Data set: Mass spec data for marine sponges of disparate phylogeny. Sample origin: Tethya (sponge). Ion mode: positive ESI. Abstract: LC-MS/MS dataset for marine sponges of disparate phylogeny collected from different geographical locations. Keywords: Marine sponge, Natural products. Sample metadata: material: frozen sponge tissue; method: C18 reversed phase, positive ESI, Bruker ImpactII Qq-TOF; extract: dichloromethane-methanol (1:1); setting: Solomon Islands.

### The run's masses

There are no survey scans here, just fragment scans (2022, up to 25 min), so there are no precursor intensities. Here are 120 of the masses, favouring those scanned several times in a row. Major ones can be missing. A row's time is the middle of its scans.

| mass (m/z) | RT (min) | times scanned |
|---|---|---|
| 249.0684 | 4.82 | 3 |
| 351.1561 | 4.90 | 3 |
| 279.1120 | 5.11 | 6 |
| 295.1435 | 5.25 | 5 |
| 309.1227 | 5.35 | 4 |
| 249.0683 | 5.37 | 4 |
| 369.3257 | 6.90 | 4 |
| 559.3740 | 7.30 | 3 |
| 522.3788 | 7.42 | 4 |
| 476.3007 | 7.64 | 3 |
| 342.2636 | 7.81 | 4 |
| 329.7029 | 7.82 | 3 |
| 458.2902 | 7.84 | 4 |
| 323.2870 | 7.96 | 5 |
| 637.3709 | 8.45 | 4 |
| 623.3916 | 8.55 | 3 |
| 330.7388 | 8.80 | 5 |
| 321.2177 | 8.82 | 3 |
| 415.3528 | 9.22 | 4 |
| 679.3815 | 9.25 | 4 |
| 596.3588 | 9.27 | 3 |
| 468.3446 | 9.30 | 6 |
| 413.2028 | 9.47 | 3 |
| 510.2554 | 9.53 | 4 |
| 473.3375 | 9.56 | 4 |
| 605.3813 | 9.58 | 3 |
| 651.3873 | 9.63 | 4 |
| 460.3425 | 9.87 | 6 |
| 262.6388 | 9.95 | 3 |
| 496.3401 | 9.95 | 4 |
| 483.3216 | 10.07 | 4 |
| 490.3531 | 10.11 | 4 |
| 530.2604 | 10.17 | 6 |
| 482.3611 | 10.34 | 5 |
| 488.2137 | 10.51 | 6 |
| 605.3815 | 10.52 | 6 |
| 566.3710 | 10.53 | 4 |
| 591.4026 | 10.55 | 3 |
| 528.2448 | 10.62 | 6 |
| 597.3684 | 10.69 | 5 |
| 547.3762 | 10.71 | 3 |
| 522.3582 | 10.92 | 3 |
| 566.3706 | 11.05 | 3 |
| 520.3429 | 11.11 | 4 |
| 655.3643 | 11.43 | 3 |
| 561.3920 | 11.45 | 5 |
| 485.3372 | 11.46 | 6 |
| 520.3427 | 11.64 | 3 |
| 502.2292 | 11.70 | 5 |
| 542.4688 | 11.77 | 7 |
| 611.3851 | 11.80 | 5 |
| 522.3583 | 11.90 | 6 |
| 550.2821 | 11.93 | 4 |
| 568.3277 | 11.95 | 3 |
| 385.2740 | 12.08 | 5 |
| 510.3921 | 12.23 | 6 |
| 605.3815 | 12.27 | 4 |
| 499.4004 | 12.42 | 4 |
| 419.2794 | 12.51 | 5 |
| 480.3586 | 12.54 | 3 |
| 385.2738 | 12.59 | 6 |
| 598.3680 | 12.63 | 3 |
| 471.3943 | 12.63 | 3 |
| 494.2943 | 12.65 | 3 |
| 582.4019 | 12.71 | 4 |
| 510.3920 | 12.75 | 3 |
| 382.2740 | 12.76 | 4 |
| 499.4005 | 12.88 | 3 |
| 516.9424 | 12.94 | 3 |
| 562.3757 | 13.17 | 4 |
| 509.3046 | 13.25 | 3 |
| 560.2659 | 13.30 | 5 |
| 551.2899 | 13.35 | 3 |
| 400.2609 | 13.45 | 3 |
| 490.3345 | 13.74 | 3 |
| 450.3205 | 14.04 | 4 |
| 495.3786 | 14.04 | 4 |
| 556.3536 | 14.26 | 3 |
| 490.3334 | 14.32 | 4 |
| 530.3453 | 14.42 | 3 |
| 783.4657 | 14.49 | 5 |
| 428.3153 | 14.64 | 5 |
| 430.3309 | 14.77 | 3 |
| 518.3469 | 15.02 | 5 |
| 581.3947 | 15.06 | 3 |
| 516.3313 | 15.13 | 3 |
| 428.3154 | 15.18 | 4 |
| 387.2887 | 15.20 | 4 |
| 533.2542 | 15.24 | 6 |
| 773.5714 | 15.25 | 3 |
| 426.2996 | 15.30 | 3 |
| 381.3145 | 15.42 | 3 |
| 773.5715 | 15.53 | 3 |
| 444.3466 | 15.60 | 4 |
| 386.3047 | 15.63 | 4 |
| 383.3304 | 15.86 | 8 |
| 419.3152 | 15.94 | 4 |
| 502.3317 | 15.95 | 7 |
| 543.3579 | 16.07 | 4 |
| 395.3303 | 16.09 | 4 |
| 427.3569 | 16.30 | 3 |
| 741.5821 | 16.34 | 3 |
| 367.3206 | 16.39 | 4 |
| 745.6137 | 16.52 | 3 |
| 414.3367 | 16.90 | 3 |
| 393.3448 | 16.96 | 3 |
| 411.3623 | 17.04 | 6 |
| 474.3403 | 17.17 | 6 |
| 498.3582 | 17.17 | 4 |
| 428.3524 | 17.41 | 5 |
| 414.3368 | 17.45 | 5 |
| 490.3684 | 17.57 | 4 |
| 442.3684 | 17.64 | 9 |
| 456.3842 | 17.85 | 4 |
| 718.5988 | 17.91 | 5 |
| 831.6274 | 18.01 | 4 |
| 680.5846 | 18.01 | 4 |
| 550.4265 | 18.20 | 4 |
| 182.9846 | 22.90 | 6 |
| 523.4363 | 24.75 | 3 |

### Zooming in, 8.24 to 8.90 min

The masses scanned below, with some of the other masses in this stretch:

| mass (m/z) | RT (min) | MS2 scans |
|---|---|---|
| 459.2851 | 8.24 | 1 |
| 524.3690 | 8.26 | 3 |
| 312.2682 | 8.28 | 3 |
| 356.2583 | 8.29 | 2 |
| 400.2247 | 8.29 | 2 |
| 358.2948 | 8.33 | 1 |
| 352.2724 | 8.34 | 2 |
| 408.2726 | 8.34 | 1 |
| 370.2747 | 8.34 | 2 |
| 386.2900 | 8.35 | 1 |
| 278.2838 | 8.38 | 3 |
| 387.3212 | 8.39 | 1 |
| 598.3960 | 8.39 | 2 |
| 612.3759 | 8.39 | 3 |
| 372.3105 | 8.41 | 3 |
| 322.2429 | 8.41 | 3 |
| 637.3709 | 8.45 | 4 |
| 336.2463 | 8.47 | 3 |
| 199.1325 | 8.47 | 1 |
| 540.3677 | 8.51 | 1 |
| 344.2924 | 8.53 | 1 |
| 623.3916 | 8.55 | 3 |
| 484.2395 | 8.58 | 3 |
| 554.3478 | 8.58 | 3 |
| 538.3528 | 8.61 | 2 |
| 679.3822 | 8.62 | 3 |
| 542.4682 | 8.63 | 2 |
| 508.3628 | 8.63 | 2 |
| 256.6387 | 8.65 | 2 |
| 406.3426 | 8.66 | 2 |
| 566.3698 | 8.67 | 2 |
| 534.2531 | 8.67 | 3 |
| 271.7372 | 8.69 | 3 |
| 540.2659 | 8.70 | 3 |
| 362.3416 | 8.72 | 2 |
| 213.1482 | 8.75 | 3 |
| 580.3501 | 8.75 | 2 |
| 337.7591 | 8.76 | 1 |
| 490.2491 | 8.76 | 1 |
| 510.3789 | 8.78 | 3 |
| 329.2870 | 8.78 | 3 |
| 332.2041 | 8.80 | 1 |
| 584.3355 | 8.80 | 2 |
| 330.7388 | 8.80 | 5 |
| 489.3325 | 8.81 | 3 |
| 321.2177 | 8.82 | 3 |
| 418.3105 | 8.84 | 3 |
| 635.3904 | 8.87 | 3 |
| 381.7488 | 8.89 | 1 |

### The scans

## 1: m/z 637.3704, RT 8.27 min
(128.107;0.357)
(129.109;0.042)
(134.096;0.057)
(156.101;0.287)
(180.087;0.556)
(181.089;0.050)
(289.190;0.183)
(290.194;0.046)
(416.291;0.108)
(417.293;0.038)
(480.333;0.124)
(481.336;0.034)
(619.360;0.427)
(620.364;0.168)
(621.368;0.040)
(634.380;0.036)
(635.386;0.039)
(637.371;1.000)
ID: Formula candidates: C33H53N2O10+, score 0.21. Neutral losses: H2O to 619.360. Low-mass fragments fit 134.096 C9H12N+.

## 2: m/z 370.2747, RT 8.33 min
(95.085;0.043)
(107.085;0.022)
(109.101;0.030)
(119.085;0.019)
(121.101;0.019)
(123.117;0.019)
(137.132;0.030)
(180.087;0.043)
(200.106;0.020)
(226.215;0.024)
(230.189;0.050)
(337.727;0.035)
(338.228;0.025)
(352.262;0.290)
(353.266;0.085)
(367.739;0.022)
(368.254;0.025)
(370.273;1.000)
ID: Ion formula probably C24H36NO2+. Confidence 0.69.
Peaks: 370.273 = C24H36NO2+ (precursor); 352.262 = C24H34NO+ loss of H2O; 230.189 = C16H24N+ loss of C8H12O2; 226.215 = C14H28NO+ loss of C10H8O; 200.106 = C13H14NO+ loss of C11H22O; 119.085 = C9H11+; 109.101 = C8H13+; 107.085 = C8H11+; 95.085 = C7H11+
Possible structures for C24H35NO2 [M+H]+ (probability): CC1(C)CCCC2(C)C1CCC1(C)c3cc(CCC(=O)O)ncc3CCC12: 5%; CC1(C)CCCC2(C)C1CCC(C)(O)C2CC1=NOC(c2ccccc2)C1: 4%; O=C1OC2CCCCC2C2(CCCCC2)C1CCCCNc1ccccc1: 3%; other: 88%

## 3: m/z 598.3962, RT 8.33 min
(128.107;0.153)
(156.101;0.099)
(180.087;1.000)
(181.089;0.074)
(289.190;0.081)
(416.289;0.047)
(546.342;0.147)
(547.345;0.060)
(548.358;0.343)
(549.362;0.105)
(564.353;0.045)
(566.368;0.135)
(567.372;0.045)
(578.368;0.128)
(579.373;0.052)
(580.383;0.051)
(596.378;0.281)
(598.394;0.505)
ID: Formula candidates: C32H56NO9+, score 0.65. Top candidate: [M+H]+ of C32H55NO9. If C32H56NO9+: assigned product ions: 580.383 C32H54NO8+, 566.368 C31H52NO8+, 564.353 C31H50NO8+, 548.358 C31H50NO7+, 546.342 C31H48NO7+, 180.087 C6H14NO5+, 156.101 C8H14NO2+, 128.107 C7H14NO+. Neutral losses: CH4O to 566.368.

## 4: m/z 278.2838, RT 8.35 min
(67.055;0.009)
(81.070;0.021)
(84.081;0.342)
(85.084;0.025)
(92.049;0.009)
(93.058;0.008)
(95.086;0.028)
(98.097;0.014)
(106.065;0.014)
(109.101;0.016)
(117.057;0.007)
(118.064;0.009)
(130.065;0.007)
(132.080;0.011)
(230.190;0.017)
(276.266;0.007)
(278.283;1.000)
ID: The ion is C19H36N+. Confidence 1.00.
Peaks: 278.283 = C19H36N+ (precursor); 109.101 = C8H13+ loss of C11H23N; 95.086 = C7H11+ loss of C12H25N; 84.081 = C5H10N+ loss of C14H26; 81.070 = C6H9+ loss of C13H27N
Possible structures for C19H35N [M+H]+ (probability): Perhexiline, C1CCC(C(CC2CCCCN2)C2CCCCC2)CC1: 17%; C=CCCCCCCCC1CCC2CCCCC(C)N12: 8%; 277D 2,5-Pyrrolidine trans, C=CCCCCCCCC1CCC(CCCCC=C)N1: 5%; other: 70%

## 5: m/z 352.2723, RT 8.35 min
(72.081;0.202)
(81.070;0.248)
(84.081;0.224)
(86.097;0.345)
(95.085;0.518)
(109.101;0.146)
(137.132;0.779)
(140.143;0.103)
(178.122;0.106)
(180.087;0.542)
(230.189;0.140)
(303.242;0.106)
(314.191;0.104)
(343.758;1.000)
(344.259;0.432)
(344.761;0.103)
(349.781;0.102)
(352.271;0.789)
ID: Low-mass fragments fit 140.143 C9H18N+, 109.101 C8H13+, 95.085 C7H11+, 86.097 C5H12N+, 84.081 C5H10N+, 81.070 C6H9+, 72.081 C4H10N+.

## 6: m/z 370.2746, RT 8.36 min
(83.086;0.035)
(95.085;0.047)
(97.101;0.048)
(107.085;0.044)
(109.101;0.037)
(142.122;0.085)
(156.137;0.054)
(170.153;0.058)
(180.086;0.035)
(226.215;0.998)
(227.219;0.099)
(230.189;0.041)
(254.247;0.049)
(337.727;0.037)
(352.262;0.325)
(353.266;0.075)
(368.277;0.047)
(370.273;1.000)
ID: Precursor ion composition C24H36NO2+; no structure assigned.
Peaks: 370.273 = C24H36NO2+ (precursor); 352.262 = C24H34NO+ loss of H2O; 254.247 = C16H32NO+ loss of C8H4O; 230.189 = C16H24N+ loss of C8H12O2; 226.215 = C14H28NO+ loss of C10H8O; 170.153 = C10H20NO+; 156.137 = C9H18NO+; 142.122 = C8H16NO+; 107.085 = C8H11+; 97.101 = C7H13+; 95.085 = C7H11+

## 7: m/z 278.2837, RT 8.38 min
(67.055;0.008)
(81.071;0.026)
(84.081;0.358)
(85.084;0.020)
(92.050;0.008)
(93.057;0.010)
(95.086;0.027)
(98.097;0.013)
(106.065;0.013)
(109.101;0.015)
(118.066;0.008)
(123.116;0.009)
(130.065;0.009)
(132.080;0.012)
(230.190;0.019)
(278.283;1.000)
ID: The ion is C19H36N+. Confidence 1.00.
Peaks: 278.283 = C19H36N+ (precursor); 109.101 = C8H13+ loss of C11H23N; 95.086 = C7H11+ loss of C12H25N; 84.081 = C5H10N+ loss of C14H26; 81.071 = C6H9+ loss of C13H27N
Possible structures for C19H35N [M+H]+ (probability): Perhexiline, C1CCC(C(CC2CCCCN2)C2CCCCC2)CC1: 17%; C=CCCCCCCCC1CCC2CCCCC(C)N12: 8%; 277D 2,5-Pyrrolidine trans, C=CCCCCCCCC1CCC(CCCCC=C)N1: 5%; other: 70%

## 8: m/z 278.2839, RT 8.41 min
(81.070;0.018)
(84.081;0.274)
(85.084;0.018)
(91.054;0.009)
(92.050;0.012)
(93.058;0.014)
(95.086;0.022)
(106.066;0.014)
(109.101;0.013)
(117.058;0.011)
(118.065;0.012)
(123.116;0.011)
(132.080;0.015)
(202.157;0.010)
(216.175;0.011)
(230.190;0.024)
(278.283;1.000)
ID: The ion is C19H36N+. Confidence 1.00.
Peaks: 278.283 = C19H36N+ (precursor); 109.101 = C8H13+ loss of C11H23N; 95.086 = C7H11+ loss of C12H25N; 84.081 = C5H10N+ loss of C14H26; 81.070 = C6H9+ loss of C13H27N
Possible structures for C19H35N [M+H]+ (probability): Perhexiline, C1CCC(C(CC2CCCCN2)C2CCCCC2)CC1: 17%; C=CCCCCCCCC1CCC2CCCCC(C)N12: 8%; 277D 2,5-Pyrrolidine trans, C=CCCCCCCCC1CCC(CCCCC=C)N1: 5%; other: 70%

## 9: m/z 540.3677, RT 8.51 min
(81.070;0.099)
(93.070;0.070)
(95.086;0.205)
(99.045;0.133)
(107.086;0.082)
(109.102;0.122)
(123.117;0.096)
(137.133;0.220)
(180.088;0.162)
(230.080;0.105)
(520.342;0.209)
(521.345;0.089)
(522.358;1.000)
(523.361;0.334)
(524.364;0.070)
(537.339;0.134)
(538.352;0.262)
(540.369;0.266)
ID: Formula candidates: C26H55NO8P+, score 0.61; C31H51NNaO5+, score 0.16. Top candidate: [M+H]+ of C26H54NO8P. If C26H55NO8P+: assigned product ions: 522.358 C26H53NO7P+, 180.088 C6H14NO5+, 109.102 C8H13+, 107.086 C8H11+, 99.045 C5H7O2+, 95.086 C7H11+, 93.070 C7H9+, 81.070 C6H9+. Neutral losses: H2O to 522.358.

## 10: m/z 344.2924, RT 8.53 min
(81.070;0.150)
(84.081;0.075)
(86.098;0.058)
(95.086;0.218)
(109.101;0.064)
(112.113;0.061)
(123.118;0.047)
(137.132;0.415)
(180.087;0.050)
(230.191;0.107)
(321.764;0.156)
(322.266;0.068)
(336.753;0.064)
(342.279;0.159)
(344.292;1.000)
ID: Formula candidates: C23H38NO+, score 0.53. If C23H38NO+: fragments: 230.191 C16H24N+, 112.113 C7H14N+, 109.101 C8H13+, 95.086 C7H11+, 86.098 C5H12N+, 84.081 C5H10N+, 81.070 C6H9+.

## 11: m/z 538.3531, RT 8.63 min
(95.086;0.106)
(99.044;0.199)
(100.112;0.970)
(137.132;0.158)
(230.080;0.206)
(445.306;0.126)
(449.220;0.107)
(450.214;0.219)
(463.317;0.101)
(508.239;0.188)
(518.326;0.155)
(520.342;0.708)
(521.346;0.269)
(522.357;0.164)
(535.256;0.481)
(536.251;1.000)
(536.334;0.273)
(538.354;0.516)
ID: Neutral losses: H2O to 520.342. Low-mass fragments fit 100.112 C6H14N+, 95.086 C7H11+.

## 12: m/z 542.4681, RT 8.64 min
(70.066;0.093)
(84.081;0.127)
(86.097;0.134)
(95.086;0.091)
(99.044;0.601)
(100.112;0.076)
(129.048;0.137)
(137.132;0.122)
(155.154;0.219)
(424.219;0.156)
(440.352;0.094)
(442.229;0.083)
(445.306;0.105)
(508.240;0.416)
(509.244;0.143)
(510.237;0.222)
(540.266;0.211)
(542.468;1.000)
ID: Low-mass fragments fit 155.154 C9H19N2+, 100.112 C6H14N+, 95.086 C7H11+, 86.097 C5H12N+, 84.081 C5H10N+, 70.066 C4H8N+.

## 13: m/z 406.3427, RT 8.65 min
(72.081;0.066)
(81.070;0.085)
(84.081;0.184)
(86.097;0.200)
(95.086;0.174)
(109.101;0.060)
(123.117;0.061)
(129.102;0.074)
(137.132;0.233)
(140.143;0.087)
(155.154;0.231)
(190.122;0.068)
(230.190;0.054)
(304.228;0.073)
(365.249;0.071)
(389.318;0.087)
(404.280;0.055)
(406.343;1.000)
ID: Ion C24H44N3O2+, likely [M+H]+ of C24H43N3O2; structure open. Confidence 0.72.
Peaks: 406.343 = C24H44N3O2+ (precursor); 389.318 = C24H41N2O2+ loss of NH3; 304.228 = C19H30NO2+ loss of C5H14N2; 230.190 = C16H24N+ loss of C8H20N2O2; 190.122 = C12H16NO+; 155.154 = C9H19N2+; 140.143 = C9H18N+; 129.102 = C6H13N2O+; 109.101 = C8H13+; 95.086 = C7H11+; 86.097 = C5H12N+; 84.081 = C5H10N+; 81.070 = C6H9+; 72.081 = C4H10N+

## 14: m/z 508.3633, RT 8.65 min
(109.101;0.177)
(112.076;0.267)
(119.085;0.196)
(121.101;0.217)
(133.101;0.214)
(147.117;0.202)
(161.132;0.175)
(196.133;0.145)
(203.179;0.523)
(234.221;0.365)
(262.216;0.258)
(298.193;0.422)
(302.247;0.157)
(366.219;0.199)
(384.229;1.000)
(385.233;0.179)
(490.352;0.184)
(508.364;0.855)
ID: Ion formula probably C29H50NO6+. Confidence 0.84.
Peaks: 508.364 = C29H50NO6+ (precursor); 490.352 = C29H48NO5+ loss of H2O; 302.247 = C20H32NO+; 262.216 = C17H28NO+; 234.221 = C16H28N+; 203.179 = C15H23+; 196.133 = C11H18NO2+; 161.132 = C12H17+; 147.117 = C11H15+; 119.085 = C9H11+; 112.076 = C6H10NO+; 109.101 = C8H13+

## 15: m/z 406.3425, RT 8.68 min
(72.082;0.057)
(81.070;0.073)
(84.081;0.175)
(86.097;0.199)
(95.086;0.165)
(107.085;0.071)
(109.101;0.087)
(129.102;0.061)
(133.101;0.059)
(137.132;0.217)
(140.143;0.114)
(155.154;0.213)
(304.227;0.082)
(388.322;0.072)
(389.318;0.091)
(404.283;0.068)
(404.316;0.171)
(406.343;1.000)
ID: Ion C24H44N3O2+, likely [M+H]+ of C24H43N3O2; structure open. Confidence 0.71.
Peaks: 406.343 = C24H44N3O2+ (precursor); 389.318 = C24H41N2O2+ loss of NH3; 304.227 = C19H30NO2+ loss of C5H14N2; 155.154 = C9H19N2+; 140.143 = C9H18N+; 129.102 = C6H13N2O+; 109.101 = C8H13+; 107.085 = C8H11+; 95.086 = C7H11+; 86.097 = C5H12N+; 84.081 = C5H10N+; 81.070 = C6H9+; 72.082 = C4H10N+

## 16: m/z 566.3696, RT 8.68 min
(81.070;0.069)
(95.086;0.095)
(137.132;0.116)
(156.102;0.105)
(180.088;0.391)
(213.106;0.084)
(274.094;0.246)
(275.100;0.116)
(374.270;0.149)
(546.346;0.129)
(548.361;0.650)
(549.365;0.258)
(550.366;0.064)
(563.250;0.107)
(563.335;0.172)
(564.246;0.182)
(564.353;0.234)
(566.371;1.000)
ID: Neutral losses: H2O to 548.361. Low-mass fragments fit 95.086 C7H11+, 81.070 C6H9+.

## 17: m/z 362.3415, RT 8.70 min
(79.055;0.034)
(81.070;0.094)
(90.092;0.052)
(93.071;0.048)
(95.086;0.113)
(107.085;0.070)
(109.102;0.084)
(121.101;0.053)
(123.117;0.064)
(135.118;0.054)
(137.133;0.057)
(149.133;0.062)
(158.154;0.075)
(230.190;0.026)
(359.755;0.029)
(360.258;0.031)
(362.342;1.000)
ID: Ion C24H44NO+, likely [M+H]+ of C24H43NO; structure open. Confidence 0.85.
Peaks: 362.342 = C24H44NO+ (precursor); 158.154 = C9H20NO+; 149.133 = C11H17+; 109.102 = C8H13+; 107.085 = C8H11+; 95.086 = C7H11+; 90.092 = C4H12NO+; 81.070 = C6H9+; 79.055 = C6H7+

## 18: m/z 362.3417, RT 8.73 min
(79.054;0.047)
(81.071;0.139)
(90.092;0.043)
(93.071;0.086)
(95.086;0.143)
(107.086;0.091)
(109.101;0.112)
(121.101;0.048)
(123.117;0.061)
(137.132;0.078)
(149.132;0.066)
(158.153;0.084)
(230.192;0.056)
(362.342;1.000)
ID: Ion C24H44NO+, likely [M+H]+ of C24H43NO; structure open. Confidence 0.85.
Peaks: 362.342 = C24H44NO+ (precursor); 158.153 = C9H20NO+; 149.132 = C11H17+; 109.101 = C8H13+; 107.086 = C8H11+; 95.086 = C7H11+; 93.071 = C7H9+; 90.092 = C4H12NO+; 81.071 = C6H9+; 79.054 = C6H7+

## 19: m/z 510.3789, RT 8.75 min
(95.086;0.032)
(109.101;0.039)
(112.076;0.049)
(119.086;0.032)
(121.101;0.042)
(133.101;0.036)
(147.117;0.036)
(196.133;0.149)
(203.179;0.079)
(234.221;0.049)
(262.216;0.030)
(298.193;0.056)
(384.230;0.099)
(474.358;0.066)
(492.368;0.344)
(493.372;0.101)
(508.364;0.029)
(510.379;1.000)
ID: The ion is C29H52NO6+. Confidence 0.98.
Peaks: 510.379 = C29H52NO6+ (precursor); 492.368 = C29H50NO5+ loss of H2O; 474.358 = C29H48NO4+ loss of 2 H2O; 262.216 = C17H28NO+; 234.221 = C16H28N+; 203.179 = C15H23+; 196.133 = C11H18NO2+; 147.117 = C11H15+; 119.086 = C9H11+; 112.076 = C6H10NO+; 109.101 = C8H13+; 95.086 = C7H11+

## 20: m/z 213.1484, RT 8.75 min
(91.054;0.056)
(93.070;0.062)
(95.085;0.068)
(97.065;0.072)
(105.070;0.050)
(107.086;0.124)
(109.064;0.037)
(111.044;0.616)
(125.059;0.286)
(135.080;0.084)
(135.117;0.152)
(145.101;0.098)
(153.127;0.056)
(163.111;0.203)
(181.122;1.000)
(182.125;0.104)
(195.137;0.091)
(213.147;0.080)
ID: The ion is C12H21O3+. Confidence 1.00.
Peaks: 213.147 = C12H21O3+ (precursor); 195.137 = C12H19O2+ loss of H2O; 181.122 = C11H17O2+ loss of CH4O; 163.111 = C11H15O+; 153.127 = C10H17O+ loss of C2H4O2; 145.101 = C11H13+; 135.080 = C9H11O+; 125.059 = C7H9O2+ loss of C5H12O; 111.044 = C6H7O2+ loss of C6H14O; 107.086 = C8H11+ loss of C4H10O3; 105.070 = C8H9+; 97.065 = C6H9O+ loss of C6H12O2; 95.085 = C7H11+ loss of C5H10O3; 93.070 = C7H9+ loss of C5H12O3; 91.054 = C7H7+

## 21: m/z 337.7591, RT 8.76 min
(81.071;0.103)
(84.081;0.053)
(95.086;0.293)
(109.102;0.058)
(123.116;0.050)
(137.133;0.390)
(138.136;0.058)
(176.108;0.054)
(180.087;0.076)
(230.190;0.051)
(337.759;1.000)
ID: Low-mass fragments fit 109.102 C8H13+, 95.086 C7H11+, 84.081 C5H10N+, 81.071 C6H9+.

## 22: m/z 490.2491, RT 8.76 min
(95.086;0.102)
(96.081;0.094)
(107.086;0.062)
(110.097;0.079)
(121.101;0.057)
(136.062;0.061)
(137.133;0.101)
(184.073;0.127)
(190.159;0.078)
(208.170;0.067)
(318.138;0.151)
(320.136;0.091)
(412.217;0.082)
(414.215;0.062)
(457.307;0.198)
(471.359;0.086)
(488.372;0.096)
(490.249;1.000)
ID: Low-mass fragments fit 110.097 C7H12N+, 107.086 C8H11+, 96.081 C6H10N+, 95.086 C7H11+.

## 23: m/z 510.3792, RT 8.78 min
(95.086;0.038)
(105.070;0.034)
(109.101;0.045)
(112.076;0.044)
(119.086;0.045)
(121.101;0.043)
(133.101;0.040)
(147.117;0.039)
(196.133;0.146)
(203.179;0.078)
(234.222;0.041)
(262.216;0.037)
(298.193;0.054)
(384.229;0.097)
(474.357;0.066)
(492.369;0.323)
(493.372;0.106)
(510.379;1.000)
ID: The ion is C29H52NO6+. Confidence 0.98.
Peaks: 510.379 = C29H52NO6+ (precursor); 492.369 = C29H50NO5+ loss of H2O; 474.357 = C29H48NO4+ loss of 2 H2O; 262.216 = C17H28NO+; 234.222 = C16H28N+; 203.179 = C15H23+; 196.133 = C11H18NO2+; 147.117 = C11H15+; 119.086 = C9H11+; 112.076 = C6H10NO+; 109.101 = C8H13+; 105.070 = C8H9+; 95.086 = C7H11+

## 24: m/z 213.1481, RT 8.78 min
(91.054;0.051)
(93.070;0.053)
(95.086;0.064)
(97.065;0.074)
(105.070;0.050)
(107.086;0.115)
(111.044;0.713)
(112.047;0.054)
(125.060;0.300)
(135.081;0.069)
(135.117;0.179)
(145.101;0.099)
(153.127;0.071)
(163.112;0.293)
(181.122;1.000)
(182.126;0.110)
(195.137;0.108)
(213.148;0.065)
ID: The ion is C12H21O3+. Confidence 1.00.
Peaks: 213.148 = C12H21O3+ (precursor); 195.137 = C12H19O2+ loss of H2O; 181.122 = C11H17O2+ loss of CH4O; 163.112 = C11H15O+; 153.127 = C10H17O+ loss of C2H4O2; 145.101 = C11H13+; 135.081 = C9H11O+; 125.060 = C7H9O2+ loss of C5H12O; 111.044 = C6H7O2+ loss of C6H14O; 107.086 = C8H11+ loss of C4H10O3; 105.070 = C8H9+; 97.065 = C6H9O+ loss of C6H12O2; 95.086 = C7H11+ loss of C5H10O3; 93.070 = C7H9+ loss of C5H12O3; 91.054 = C7H7+

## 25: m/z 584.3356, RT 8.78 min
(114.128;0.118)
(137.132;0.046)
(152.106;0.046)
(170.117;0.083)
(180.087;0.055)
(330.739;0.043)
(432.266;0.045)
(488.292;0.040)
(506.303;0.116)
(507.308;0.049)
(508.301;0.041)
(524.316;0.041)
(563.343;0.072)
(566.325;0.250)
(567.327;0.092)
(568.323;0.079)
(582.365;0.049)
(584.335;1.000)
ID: Formula candidates: C30H51NO8P+, score 0.60; C37H46NO5+, score 0.33. Top candidate: [M+H]+ of C30H50NO8P. If C30H51NO8P+: fragment formulas: 566.325 C30H49NO7P+, 524.316 C28H47NO6P+, 508.301 C24H47NO8P+, 506.303 C28H45NO5P+, 488.292 C28H43NO4P+, 432.266 C25H39NO3P+, 180.087 C6H14NO5+, 170.117 C9H16NO2+, 152.106 C9H14NO+, 114.128 C7H16N+. Neutral losses: H2O to 566.325, C2H4O2 to 524.316.

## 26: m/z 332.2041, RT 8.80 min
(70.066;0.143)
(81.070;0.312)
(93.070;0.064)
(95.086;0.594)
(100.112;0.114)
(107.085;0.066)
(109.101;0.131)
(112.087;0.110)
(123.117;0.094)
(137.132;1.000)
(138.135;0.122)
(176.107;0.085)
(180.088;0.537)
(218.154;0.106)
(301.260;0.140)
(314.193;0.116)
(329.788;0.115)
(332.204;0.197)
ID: Formula candidates: C16H30NO6+, score 0.55. Top candidate: [M+H]+ of C16H29NO6. If C16H30NO6+: fragment formulas: 218.154 C14H20NO+, 180.088 C6H14NO5+, 176.107 C11H14NO+, 109.101 C8H13+, 107.085 C8H11+, 100.112 C6H14N+, 95.086 C7H11+, 93.070 C7H9+, 81.070 C6H9+, 70.066 C4H8N+. Neutral losses: H2O to 314.193.

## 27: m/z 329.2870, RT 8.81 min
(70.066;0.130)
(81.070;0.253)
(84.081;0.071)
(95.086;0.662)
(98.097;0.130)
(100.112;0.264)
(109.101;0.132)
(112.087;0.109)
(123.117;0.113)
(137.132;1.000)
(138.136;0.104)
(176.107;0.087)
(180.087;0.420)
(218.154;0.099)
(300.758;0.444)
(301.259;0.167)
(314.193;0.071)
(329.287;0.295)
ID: Low-mass fragments fit 109.101 C8H13+, 100.112 C6H14N+, 98.097 C6H12N+, 95.086 C7H11+, 84.081 C5H10N+, 81.070 C6H9+, 70.066 C4H8N+.

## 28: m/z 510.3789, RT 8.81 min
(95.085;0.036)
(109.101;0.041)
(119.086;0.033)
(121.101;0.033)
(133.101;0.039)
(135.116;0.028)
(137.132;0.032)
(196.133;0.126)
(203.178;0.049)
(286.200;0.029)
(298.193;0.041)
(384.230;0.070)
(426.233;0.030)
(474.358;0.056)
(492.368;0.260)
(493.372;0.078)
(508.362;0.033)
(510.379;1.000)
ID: The ion is C29H52NO6+. Confidence 0.98.
Peaks: 510.379 = C29H52NO6+ (precursor); 492.368 = C29H50NO5+ loss of H2O; 474.358 = C29H48NO4+ loss of 2 H2O; 286.200 = C15H28NO4+; 203.178 = C15H23+; 196.133 = C11H18NO2+; 119.086 = C9H11+; 109.101 = C8H13+; 95.085 = C7H11+

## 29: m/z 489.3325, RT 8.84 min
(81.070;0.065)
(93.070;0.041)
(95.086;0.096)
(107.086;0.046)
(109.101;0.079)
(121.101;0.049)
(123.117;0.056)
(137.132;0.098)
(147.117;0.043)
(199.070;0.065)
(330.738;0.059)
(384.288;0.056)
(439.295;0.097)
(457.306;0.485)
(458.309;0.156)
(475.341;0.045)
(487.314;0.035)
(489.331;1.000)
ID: Neutral losses: CH4O to 457.306. Low-mass fragments fit 147.117 C11H15+, 109.101 C8H13+, 107.086 C8H11+, 95.086 C7H11+, 93.070 C7H9+, 81.070 C6H9+.

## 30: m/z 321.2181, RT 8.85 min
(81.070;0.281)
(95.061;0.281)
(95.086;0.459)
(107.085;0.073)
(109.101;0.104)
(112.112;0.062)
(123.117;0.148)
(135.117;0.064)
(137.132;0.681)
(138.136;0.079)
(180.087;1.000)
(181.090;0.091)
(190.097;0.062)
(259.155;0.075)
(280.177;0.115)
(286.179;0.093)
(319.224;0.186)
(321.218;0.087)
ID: Ion formula probably C18H29N2O3+. Confidence 0.56.
Peaks: 321.218 = C18H29N2O3+ (precursor); 286.179 = C18H24NO2+ loss of H2O + NH3; 112.112 = C7H14N+; 109.101 = C8H13+; 107.085 = C8H11+; 95.086 = C7H11+; 95.061 = C5H7N2+; 81.070 = C6H9+

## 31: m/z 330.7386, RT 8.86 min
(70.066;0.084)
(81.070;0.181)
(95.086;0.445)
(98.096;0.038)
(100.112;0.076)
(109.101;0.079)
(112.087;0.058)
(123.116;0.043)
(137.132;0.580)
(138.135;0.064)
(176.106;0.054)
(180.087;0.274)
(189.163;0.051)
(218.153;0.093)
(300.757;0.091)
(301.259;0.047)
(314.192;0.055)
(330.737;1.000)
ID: Low-mass fragments fit 109.101 C8H13+, 100.112 C6H14N+, 98.096 C6H12N+, 95.086 C7H11+, 81.070 C6H9+, 70.066 C4H8N+.

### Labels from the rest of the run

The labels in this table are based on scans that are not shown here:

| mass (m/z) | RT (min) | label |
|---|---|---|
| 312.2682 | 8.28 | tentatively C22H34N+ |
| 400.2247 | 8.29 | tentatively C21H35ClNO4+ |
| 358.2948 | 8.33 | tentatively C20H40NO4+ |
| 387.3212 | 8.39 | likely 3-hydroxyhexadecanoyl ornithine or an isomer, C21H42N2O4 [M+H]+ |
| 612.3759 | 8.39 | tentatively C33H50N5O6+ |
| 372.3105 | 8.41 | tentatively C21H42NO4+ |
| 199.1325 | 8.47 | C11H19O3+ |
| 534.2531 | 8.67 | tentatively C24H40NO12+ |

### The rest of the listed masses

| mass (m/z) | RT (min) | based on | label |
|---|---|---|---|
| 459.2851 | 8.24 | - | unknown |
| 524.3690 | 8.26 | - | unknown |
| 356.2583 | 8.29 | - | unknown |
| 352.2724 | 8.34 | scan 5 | unknown |
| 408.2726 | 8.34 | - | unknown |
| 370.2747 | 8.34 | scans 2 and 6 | tentatively C24H36NO2+ |
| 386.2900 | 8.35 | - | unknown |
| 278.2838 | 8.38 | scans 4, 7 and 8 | C19H36N+ |
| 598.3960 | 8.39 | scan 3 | unknown |
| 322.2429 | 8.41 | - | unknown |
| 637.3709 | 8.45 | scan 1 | unknown |
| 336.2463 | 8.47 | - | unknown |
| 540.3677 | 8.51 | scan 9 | unknown |
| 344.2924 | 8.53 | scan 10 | unknown |
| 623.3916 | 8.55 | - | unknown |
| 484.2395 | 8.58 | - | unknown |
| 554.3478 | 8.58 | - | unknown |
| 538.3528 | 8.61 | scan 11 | unknown |
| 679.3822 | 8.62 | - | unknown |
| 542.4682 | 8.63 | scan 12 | unknown |
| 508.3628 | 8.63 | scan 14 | tentatively C29H50NO6+ |
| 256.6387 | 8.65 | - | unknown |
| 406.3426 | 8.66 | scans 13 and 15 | probably C24H43N3O2 [M+H]+ |
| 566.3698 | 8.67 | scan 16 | unknown |
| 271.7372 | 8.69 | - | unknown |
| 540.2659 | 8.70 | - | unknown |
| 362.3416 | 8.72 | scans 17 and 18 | probably C24H43NO [M+H]+ |
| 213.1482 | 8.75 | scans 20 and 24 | C12H21O3+ |
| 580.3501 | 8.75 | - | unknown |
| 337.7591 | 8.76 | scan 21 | unknown |
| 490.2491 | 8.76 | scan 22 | unknown |
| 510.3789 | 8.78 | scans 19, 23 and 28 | C29H52NO6+ |
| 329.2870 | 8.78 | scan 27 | unknown |
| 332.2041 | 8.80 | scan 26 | unknown |
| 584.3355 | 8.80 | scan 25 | unknown |
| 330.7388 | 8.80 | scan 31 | unknown |
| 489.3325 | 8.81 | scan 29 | unknown |
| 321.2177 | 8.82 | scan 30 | tentatively C18H29N2O3+ |
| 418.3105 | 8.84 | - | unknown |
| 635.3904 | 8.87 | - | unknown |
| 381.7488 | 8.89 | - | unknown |